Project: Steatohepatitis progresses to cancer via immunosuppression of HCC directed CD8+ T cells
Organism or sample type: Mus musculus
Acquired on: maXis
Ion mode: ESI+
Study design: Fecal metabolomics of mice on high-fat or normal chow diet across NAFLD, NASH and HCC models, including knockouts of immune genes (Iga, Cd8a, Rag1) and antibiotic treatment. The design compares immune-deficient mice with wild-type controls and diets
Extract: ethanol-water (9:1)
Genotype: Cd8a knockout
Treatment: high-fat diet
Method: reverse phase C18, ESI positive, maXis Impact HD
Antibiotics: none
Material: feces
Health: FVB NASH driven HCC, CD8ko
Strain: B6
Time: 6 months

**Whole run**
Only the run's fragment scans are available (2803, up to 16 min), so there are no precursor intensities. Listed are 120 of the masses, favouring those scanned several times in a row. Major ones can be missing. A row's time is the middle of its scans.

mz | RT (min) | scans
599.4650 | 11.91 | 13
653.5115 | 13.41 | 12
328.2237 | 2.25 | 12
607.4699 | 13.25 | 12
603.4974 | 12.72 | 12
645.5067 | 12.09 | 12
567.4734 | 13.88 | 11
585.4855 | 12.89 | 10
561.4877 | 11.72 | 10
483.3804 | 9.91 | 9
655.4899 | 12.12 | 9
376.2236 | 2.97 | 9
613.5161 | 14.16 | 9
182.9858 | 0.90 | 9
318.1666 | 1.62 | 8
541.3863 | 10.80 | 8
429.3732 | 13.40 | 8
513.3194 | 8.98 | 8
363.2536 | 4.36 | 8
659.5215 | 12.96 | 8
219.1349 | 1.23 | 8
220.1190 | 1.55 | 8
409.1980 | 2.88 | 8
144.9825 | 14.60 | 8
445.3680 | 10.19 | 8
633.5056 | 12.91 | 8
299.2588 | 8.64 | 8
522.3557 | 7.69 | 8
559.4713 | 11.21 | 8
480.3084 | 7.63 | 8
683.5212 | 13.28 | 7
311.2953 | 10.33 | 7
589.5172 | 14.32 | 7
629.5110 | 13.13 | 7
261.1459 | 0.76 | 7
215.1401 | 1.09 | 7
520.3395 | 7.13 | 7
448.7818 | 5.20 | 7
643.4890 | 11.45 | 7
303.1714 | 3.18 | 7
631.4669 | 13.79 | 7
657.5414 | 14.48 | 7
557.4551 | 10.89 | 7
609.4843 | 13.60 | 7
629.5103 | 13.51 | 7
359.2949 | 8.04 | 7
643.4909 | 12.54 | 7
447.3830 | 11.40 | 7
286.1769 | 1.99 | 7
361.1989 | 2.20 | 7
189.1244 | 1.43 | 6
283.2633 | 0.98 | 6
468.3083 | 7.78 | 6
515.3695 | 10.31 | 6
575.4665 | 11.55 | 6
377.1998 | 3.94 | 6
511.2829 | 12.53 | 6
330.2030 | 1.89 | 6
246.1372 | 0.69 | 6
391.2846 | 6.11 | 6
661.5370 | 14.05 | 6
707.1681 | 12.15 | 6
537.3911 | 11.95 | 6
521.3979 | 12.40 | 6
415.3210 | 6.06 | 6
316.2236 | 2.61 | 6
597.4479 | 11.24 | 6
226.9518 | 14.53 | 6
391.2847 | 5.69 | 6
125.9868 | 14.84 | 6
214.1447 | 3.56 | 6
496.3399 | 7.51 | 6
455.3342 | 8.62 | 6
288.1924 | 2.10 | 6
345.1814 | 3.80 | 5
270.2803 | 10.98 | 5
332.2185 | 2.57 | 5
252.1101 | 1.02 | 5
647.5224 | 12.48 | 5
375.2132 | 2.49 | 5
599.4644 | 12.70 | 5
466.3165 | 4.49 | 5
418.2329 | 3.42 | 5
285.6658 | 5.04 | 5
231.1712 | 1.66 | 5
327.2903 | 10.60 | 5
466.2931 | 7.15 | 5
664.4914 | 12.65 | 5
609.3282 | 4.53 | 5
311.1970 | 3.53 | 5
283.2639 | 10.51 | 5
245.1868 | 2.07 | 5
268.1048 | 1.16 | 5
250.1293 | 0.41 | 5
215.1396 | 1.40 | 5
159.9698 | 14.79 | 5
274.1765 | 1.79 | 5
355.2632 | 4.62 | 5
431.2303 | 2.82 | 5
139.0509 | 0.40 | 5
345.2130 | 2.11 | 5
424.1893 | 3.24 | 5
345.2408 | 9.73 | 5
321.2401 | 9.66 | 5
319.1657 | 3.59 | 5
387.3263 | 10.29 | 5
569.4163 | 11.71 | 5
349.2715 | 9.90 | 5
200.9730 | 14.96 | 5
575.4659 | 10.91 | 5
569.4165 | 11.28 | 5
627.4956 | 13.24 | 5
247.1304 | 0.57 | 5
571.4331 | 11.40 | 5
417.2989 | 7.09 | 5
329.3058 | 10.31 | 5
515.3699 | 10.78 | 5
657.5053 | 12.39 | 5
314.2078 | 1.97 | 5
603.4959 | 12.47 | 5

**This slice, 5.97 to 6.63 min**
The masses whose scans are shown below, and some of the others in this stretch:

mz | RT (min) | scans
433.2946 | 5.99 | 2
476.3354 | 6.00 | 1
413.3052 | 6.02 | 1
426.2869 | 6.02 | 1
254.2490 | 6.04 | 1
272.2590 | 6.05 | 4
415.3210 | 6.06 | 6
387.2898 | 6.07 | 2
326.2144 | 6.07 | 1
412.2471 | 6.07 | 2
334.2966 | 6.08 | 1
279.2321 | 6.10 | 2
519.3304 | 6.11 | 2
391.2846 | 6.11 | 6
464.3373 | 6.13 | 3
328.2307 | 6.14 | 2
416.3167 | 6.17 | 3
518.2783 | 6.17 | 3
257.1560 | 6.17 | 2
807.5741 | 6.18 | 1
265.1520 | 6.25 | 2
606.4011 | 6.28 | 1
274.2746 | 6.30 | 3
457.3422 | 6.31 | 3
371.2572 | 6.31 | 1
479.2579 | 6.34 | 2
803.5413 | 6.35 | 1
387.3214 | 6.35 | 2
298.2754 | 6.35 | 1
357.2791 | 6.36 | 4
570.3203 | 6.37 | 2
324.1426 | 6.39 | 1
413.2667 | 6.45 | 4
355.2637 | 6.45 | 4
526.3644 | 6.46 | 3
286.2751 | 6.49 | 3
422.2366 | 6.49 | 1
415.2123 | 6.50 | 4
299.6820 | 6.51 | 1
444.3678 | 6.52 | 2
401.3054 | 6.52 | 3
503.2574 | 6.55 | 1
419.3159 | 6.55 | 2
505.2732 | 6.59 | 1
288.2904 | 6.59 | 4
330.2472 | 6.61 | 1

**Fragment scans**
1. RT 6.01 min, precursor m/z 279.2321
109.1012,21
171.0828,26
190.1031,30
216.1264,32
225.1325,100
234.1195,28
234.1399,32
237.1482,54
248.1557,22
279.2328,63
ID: Ion formula C18H31O2+; adduct and structure open. A better scan would help confirm this. Some main peaks are unassigned, so the spectrum may be mixed.

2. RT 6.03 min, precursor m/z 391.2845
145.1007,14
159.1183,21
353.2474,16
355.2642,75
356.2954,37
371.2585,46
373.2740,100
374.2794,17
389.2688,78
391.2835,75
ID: Ion formula C24H39O4+; adduct and structure open. Likely class: Steroids and steroid derivatives.
Peaks: 145.1007 C11H13+ | 159.1183 C12H15+ | 355.2642 C24H35O2+ (2 H2O lost) | 373.2740 C24H37O3+ (H2O lost) | 391.2835 C24H39O4+ (precursor)

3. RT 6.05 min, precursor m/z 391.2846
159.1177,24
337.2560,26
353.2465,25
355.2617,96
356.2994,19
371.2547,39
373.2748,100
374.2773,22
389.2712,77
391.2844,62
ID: Ion formula C24H39O4+; adduct and structure open. Likely class: Steroids and steroid derivatives.
Peaks: 159.1177 C12H15+ | 337.2560 C24H33O+ (3 H2O lost) | 355.2617 C24H35O2+ (2 H2O lost) | 373.2748 C24H37O3+ (H2O lost) | 391.2844 C24H39O4+ (precursor)

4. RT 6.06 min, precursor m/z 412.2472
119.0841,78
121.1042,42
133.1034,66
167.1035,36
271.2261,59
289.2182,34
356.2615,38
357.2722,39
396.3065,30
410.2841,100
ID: [M+H]+ of LPE 13:0, C18H38NO7P (rule-based lipid annotation). The spectrum gives chain length, not branching or attachment site.
Peaks: 133.1034 C10H13+ | 271.2261 C16H31O3+

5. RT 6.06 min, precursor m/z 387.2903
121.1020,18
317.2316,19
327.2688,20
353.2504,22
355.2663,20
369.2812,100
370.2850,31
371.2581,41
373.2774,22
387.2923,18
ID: Ion formula C25H39O3+; adduct and structure open.
Peaks: 121.1020 C9H13+ | 327.2688 C23H35O+ (C2H4O2 lost) | 353.2504 C24H33O2+ | 355.2663 C24H35O2+ (CH4O lost) | 369.2812 C25H37O2+ (H2O lost) | 371.2581 C24H35O3+ (CH4 lost) | 373.2774 C24H37O3+ (CH2 lost) | 387.2923 C25H39O3+ (precursor)

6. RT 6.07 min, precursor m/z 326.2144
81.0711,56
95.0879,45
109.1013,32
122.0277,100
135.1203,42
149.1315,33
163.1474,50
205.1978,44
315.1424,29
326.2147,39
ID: Ion formula C18H32NO2S+; adduct and structure open. A better scan would help confirm this.

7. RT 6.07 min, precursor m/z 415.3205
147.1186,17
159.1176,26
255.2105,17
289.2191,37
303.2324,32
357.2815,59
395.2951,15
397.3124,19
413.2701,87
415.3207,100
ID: Ion formula probably C27H43O3+. Likely class: Steroids and steroid derivatives.
Peaks: 147.1186 C11H15+ | 159.1176 C12H15+ | 255.2105 C19H27+ | 289.2191 C19H29O2+ | 303.2324 C20H31O2+ | 357.2815 C24H37O2+ (C3H6O lost) | 397.3124 C27H41O2+ (H2O lost) | 415.3207 C27H43O3+ (precursor)

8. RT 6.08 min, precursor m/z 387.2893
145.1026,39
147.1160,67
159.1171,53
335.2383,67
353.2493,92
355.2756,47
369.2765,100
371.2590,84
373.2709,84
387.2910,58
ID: Ion formula probably C25H39O3+.
Peaks: 145.1026 C11H13+ | 147.1160 C11H15+ | 159.1171 C12H15+ | 335.2383 C24H31O+ | 353.2493 C24H33O2+ | 371.2590 C24H35O3+ (CH4 lost) | 387.2910 C25H39O3+ (precursor)

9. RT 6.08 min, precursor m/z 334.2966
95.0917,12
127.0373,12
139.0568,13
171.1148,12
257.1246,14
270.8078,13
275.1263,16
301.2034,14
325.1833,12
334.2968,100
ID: Ion formula probably C18H40NO4+. A better scan would help confirm this.

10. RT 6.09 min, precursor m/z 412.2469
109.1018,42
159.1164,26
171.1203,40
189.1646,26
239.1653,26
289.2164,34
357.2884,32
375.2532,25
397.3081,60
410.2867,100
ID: Ion formula probably C18H39NO7P+. A better scan would help confirm this.

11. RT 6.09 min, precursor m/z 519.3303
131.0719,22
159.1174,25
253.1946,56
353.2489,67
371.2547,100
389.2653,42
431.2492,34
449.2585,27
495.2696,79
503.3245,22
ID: Ion formula probably C30H47O7+. A better scan would help confirm this.

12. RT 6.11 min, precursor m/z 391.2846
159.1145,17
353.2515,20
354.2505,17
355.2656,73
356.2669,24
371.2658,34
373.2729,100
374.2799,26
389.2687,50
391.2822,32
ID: Ion formula C24H39O4+; adduct and structure open. Likely class: Steroids and steroid derivatives.
Peaks: 355.2656 C24H35O2+ (2 H2O lost) | 373.2729 C24H37O3+ (H2O lost) | 391.2822 C24H39O4+ (precursor)

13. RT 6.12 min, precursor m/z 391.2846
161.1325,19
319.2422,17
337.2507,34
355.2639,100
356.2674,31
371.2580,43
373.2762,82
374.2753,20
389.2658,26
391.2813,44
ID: Ion formula C24H39O4+; adduct and structure open. Likely class: Steroids and steroid derivatives.
Peaks: 161.1325 C12H17+ | 319.2422 C24H31+ | 337.2507 C24H33O+ (3 H2O lost) | 355.2639 C24H35O2+ (2 H2O lost) | 373.2762 C24H37O3+ (H2O lost) | 391.2813 C24H39O4+ (precursor)

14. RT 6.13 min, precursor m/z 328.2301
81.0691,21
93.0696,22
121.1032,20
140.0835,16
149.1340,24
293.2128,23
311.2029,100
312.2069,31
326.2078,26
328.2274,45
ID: Ion formula probably C18H34NO2S+. A better scan would help confirm this.
Peaks: 81.0691 C6H9+ | 93.0696 C7H9+ | 121.1032 C9H13+ | 149.1340 C11H17+ | 311.2029 C18H31O2S+ (NH3 lost)

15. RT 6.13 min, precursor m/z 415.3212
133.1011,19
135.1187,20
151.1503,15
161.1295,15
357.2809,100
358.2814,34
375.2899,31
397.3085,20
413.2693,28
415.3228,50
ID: Ion formula C27H43O3+; adduct and structure open.
Peaks: 133.1011 C10H13+ | 135.1187 C10H15+ | 151.1503 C11H19+ | 357.2809 C24H37O2+ (C3H6O lost) | 375.2899 C24H39O3+ (C3H4 lost) | 397.3085 C27H41O2+ (H2O lost) | 415.3228 C27H43O3+ (precursor)

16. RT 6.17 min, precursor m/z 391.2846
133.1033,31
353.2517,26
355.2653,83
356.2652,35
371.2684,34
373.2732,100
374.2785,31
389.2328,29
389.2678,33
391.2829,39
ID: Ion formula C24H39O4+; adduct and structure open. Likely class: Steroids and steroid derivatives.
Peaks: 133.1033 C10H13+ | 355.2653 C24H35O2+ (2 H2O lost) | 373.2732 C24H37O3+ (H2O lost) | 391.2829 C24H39O4+ (precursor)

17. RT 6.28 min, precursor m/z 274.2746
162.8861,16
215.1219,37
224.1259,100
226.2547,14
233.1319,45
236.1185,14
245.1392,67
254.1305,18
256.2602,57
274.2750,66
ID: Ion formula probably C16H36NO2+. A better scan would help confirm this. Some main peaks are unassigned, so the spectrum may be mixed.

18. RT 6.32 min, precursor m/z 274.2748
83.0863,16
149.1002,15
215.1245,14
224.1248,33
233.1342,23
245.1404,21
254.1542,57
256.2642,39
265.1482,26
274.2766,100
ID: Ion formula probably C16H36NO2+. A better scan would help confirm this. Some main peaks are unassigned, so the spectrum may be mixed.

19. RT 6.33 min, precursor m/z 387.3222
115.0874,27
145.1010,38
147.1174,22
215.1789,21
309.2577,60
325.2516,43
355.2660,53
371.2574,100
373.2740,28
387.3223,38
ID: Ion formula probably C21H43N2O4+. A better scan would help confirm this.

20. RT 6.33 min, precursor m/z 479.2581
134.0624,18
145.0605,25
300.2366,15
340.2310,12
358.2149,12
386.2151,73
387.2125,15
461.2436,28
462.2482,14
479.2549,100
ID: [M+H-H2O]+ of C25H40N2O6S; a weak lead is LTD4, CCCCCC=CCC=CC=CC=CC(SCC(N)C(=O)NCC(=O)O)C(O)CCCC(=O)O or something close to it. A better scan would help confirm this.
Peaks: 134.0624 C5H12NOS+ | 145.0605 C5H9N2O3+ | 386.2151 C23H32NO2S+ (C2H7NO3 lost) | 387.2125 C22H31N2O2S+ (C3H8O3 lost) | 479.2549 C25H39N2O5S+ (precursor)

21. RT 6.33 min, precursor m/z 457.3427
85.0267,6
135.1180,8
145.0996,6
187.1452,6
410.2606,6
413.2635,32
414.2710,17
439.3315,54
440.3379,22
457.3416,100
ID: Precursor loses H2O to 439.3315. Small ions: 135.1180 C10H15+.

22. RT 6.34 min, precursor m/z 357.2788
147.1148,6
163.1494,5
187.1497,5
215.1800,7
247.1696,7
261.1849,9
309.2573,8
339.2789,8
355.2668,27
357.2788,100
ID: Ion formula C24H37O2+; adduct and structure open.
Peaks: 163.1494 C12H19+ | 187.1497 C14H19+ | 215.1800 C16H23+ | 247.1696 C16H23O2+ | 261.1849 C17H25O2+ (C7H12 lost) | 309.2573 C23H33+ (CH4O2 lost) | 357.2788 C24H37O2+ (precursor)

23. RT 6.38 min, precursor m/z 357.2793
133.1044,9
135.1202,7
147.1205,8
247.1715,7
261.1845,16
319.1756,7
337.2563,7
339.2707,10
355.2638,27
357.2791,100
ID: Ion formula C24H37O2+; adduct and structure open.

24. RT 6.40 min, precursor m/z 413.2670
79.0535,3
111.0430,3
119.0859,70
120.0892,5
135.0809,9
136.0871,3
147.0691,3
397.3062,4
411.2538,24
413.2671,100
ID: [M+Na]+ of C24H38O4; a weak lead is 3a,7k-chenodeoxy-cholic-acid, CC(CCC(=O)O)C1CCC2C3C(=O)CC4CC(O)CCC4(C)C3CCC12C or something close to it. Likely class: Steroids and steroid derivatives. A better scan would help confirm this.
Peaks: 119.0859 C9H11+ | 135.0809 C9H11O+ | 413.2671 C24H38NaO4+ (precursor)

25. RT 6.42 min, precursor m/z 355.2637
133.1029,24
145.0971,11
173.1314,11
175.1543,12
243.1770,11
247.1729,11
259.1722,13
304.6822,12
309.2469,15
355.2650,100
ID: Ion formula probably C24H35O2+.

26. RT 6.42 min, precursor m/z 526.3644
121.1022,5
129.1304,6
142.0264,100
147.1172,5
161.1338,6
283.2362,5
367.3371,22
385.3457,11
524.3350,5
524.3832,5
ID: Precursor loses C2H8NO4P to 385.3457. Small ions: 161.1338 C12H17+.

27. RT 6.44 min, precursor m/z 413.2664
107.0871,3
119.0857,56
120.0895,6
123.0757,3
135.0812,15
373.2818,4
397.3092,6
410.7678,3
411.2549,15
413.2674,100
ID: Ion formula probably C24H38NaO4+. A better scan would help confirm this.
Candidates for C24H38O4 [M+Na]+, with the chance of each: 12-Ketolithocholic acid, CC(CCC(=O)O)C1CCC2C3CCC4CC(O)CCC4(C)C3CC(=O)C12C, p=19% | Apocholic acid, CC(CCC(=O)O)C1CCC2=C3CCC4CC(O)CCC4(C)C3CC(O)C21C, p=14% | other, p=67%
Peaks: 107.0871 C8H11+ | 119.0857 C9H11+ | 135.0812 C9H11O+ | 413.2674 C24H38NaO4+ (precursor)

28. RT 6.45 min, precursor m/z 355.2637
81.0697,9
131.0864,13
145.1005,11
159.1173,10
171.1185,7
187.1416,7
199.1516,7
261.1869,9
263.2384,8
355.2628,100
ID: Ion formula probably C24H35O2+.
Peaks: 81.0697 C6H9+ | 131.0864 C10H11+ | 145.1005 C11H13+ | 159.1173 C12H15+ | 171.1185 C13H15+ | 261.1869 C17H25O2+ (C7H10 lost) | 263.2384 C18H31O+ (C6H4O lost) | 355.2628 C24H35O2+ (precursor)

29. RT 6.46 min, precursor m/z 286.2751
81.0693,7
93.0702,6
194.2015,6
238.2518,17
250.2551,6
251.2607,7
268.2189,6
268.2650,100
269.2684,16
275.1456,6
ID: Likely formula C17H35NO2 ([M+H]+, ion C17H36NO2+).
Peaks: 81.0693 C6H9+ | 93.0702 C7H9+ | 238.2518 C16H32N+ (CH4O2 lost) | 250.2551 C17H32N+ (2 H2O lost) | 268.2650 C17H34NO+ (H2O lost)

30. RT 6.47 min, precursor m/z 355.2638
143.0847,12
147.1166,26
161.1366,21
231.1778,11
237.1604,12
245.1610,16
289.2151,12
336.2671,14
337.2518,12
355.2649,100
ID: Ion formula C24H35O2+; adduct and structure open. A better scan would help confirm this.

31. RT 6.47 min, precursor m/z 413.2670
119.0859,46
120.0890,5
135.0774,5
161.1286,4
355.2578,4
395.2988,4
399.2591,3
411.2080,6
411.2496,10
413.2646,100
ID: Ion formula probably C24H38NaO4+. A better scan would help confirm this.
Peaks: 119.0859 C9H11+ | 135.0774 C7H12NaO+ | 413.2646 C24H38NaO4+ (precursor)

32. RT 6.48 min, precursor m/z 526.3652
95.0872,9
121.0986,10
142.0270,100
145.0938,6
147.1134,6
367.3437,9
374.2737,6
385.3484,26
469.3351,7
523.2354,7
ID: Precursor loses C2H8NO4P to 385.3484. Small ions: 95.0872 C7H11+. Candidate ion formulas, none certain: C31H48N3O4+, score 0.10.

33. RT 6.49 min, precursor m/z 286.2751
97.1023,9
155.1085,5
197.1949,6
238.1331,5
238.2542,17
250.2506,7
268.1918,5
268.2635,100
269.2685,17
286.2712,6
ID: Likely formula C17H35NO2 ([M+H]+, ion C17H36NO2+). A better scan would help confirm this.
Peaks: 97.1023 C7H13+ | 155.1085 C9H15O2+ | 238.2542 C16H32N+ (CH4O2 lost) | 268.2635 C17H34NO+ (H2O lost)

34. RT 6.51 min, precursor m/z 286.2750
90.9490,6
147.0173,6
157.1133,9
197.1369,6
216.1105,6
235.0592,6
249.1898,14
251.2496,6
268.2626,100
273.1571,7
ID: Likely formula C17H35NO2 ([M+H]+, ion C17H36NO2+).
Peaks: 268.2626 C17H34NO+ (H2O lost)

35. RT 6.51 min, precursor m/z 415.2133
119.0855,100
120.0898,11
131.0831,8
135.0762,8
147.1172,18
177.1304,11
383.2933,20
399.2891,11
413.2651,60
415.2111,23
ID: Ion formula probably C24H31O6+.
Peaks: 119.0855 C9H11+ | 147.1172 C11H15+ | 415.2111 C24H31O6+ (precursor)

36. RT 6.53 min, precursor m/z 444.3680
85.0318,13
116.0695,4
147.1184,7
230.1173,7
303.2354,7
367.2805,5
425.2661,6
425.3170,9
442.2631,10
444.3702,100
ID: Ion formula probably C25H50NO5+. A better scan would help confirm this.

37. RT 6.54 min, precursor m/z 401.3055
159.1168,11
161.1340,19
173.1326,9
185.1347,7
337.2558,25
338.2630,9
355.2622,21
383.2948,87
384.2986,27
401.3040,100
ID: [M+H-2H2O]+ of C26H44O5; a weak lead is CCOC(=O)CCC(C)C1CCC2C3C(O)C(O)C4CC(O)CCC4(C)C3CCC12C or something close to it. Likely class: Steroids and steroid derivatives.
Candidates for C26H44O5 [M+H-2H2O]+, with the chance of each: CCOC(=O)CCC(C)C1CCC2C3C(O)C(O)C4CC(O)CCC4(C)C3CCC12C, p=40% | other, p=60%
Peaks: 159.1168 C12H15+ | 161.1340 C12H17+ | 173.1326 C13H17+ | 185.1347 C14H17+ | 337.2558 C24H33O+ | 355.2622 C24H35O2+ (C2H6O lost) | 383.2948 C26H39O2+ (H2O lost) | 401.3040 C26H41O3+ (precursor)

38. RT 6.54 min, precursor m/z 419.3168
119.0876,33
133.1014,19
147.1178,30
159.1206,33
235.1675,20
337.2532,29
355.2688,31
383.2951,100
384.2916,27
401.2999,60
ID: Elutes with scan 37, and together they fit one molecule, C26H44O5, as [M+H-2H2O]+ there and [M+H-H2O]+ here. The ion is then C26H43O4+.
Peaks: 119.0876 C9H11+ | 133.1014 C10H13+ | 147.1178 C11H15+ | 337.2532 C24H33O+ | 383.2951 C26H39O2+ (2 H2O lost)

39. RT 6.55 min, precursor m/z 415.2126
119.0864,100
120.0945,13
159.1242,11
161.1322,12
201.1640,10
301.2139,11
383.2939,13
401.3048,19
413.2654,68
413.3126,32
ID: Likely formula C24H30O6 ([M+H]+, ion C24H31O6+). A better scan would help confirm this.
Peaks: 119.0864 C9H11+ | 161.1322 C12H17+ | 201.1640 C15H21+

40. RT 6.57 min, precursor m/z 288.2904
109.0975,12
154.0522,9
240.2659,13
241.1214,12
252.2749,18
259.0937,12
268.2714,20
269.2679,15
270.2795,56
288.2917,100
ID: Ion formula probably C17H38NO2+.

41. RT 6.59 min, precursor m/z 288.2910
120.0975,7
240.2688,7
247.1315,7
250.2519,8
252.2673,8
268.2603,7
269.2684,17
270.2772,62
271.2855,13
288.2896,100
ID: Ion formula probably C17H38NO2+.

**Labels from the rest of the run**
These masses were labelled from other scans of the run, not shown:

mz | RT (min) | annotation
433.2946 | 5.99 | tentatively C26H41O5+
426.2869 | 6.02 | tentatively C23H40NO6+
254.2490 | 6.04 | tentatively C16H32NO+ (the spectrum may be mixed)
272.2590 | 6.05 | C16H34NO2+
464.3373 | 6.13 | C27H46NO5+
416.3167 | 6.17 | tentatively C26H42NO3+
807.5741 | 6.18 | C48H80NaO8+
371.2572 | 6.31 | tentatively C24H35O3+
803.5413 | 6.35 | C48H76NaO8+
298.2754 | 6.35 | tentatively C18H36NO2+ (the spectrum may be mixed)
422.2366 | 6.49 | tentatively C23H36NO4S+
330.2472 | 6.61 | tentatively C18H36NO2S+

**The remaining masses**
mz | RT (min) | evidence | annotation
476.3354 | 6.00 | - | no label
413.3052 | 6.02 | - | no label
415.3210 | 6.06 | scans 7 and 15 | tentatively C27H43O3+
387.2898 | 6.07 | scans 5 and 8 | C25H39O3+
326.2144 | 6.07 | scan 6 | probably C18H32NO2S+
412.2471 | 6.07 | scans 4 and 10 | LPE 13:0, C18H38NO7P [M+H]+
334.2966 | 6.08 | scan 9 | tentatively C18H40NO4+
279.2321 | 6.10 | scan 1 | probably C18H31O2+ (the spectrum may be mixed)
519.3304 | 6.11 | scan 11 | tentatively C30H47O7+
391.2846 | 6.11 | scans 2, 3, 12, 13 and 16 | C24H39O4+
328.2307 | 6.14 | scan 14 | tentatively C18H34NO2S+
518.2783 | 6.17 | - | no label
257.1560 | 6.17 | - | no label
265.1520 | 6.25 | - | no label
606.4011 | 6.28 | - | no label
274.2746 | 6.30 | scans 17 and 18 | tentatively C16H36NO2+ (the spectrum may be mixed)
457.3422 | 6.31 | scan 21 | no label
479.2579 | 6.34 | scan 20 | tentatively LTD4 or an isomer, C25H40N2O6S [M+H-H2O]+
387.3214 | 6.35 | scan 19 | tentatively C21H43N2O4+
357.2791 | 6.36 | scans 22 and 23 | C24H37O2+
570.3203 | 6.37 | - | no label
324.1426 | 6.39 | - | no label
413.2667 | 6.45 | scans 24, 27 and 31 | tentatively 3a,7k-chenodeoxy-cholic-acid or an isomer, C24H38O4 [M+Na]+
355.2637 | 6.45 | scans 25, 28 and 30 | tentatively C24H35O2+
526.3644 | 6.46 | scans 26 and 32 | no label
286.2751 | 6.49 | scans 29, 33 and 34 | probably C17H35NO2 [M+H]+
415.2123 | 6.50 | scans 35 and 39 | probably C24H30O6 [M+H]+
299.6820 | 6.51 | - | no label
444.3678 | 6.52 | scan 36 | tentatively C25H50NO5+
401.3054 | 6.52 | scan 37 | tentatively CCOC(=O)CCC(C)C1CCC2C3C(O)C(O)C4CC(O)CCC4(C)C3CCC12C or an isomer, C26H44O5 [M+H-2H2O]+
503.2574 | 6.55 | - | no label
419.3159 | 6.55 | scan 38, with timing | probably [M+H-H2O]+ of the molecule that gives 401.3054 (C26H44O5)
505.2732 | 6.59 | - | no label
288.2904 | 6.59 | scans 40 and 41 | tentatively C17H38NO2+

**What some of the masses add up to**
- At 6.52 min, 2 masses probably come from one molecule, tentatively CCOC(=O)CCC(C)C1CCC2C3C(O)C(O)C4CC(O)CCC4(C)C3CCC12C or an isomer (C26H44O5): 401.3054 [M+H-2H2O]+ and 419.3159 [M+H-H2O]+.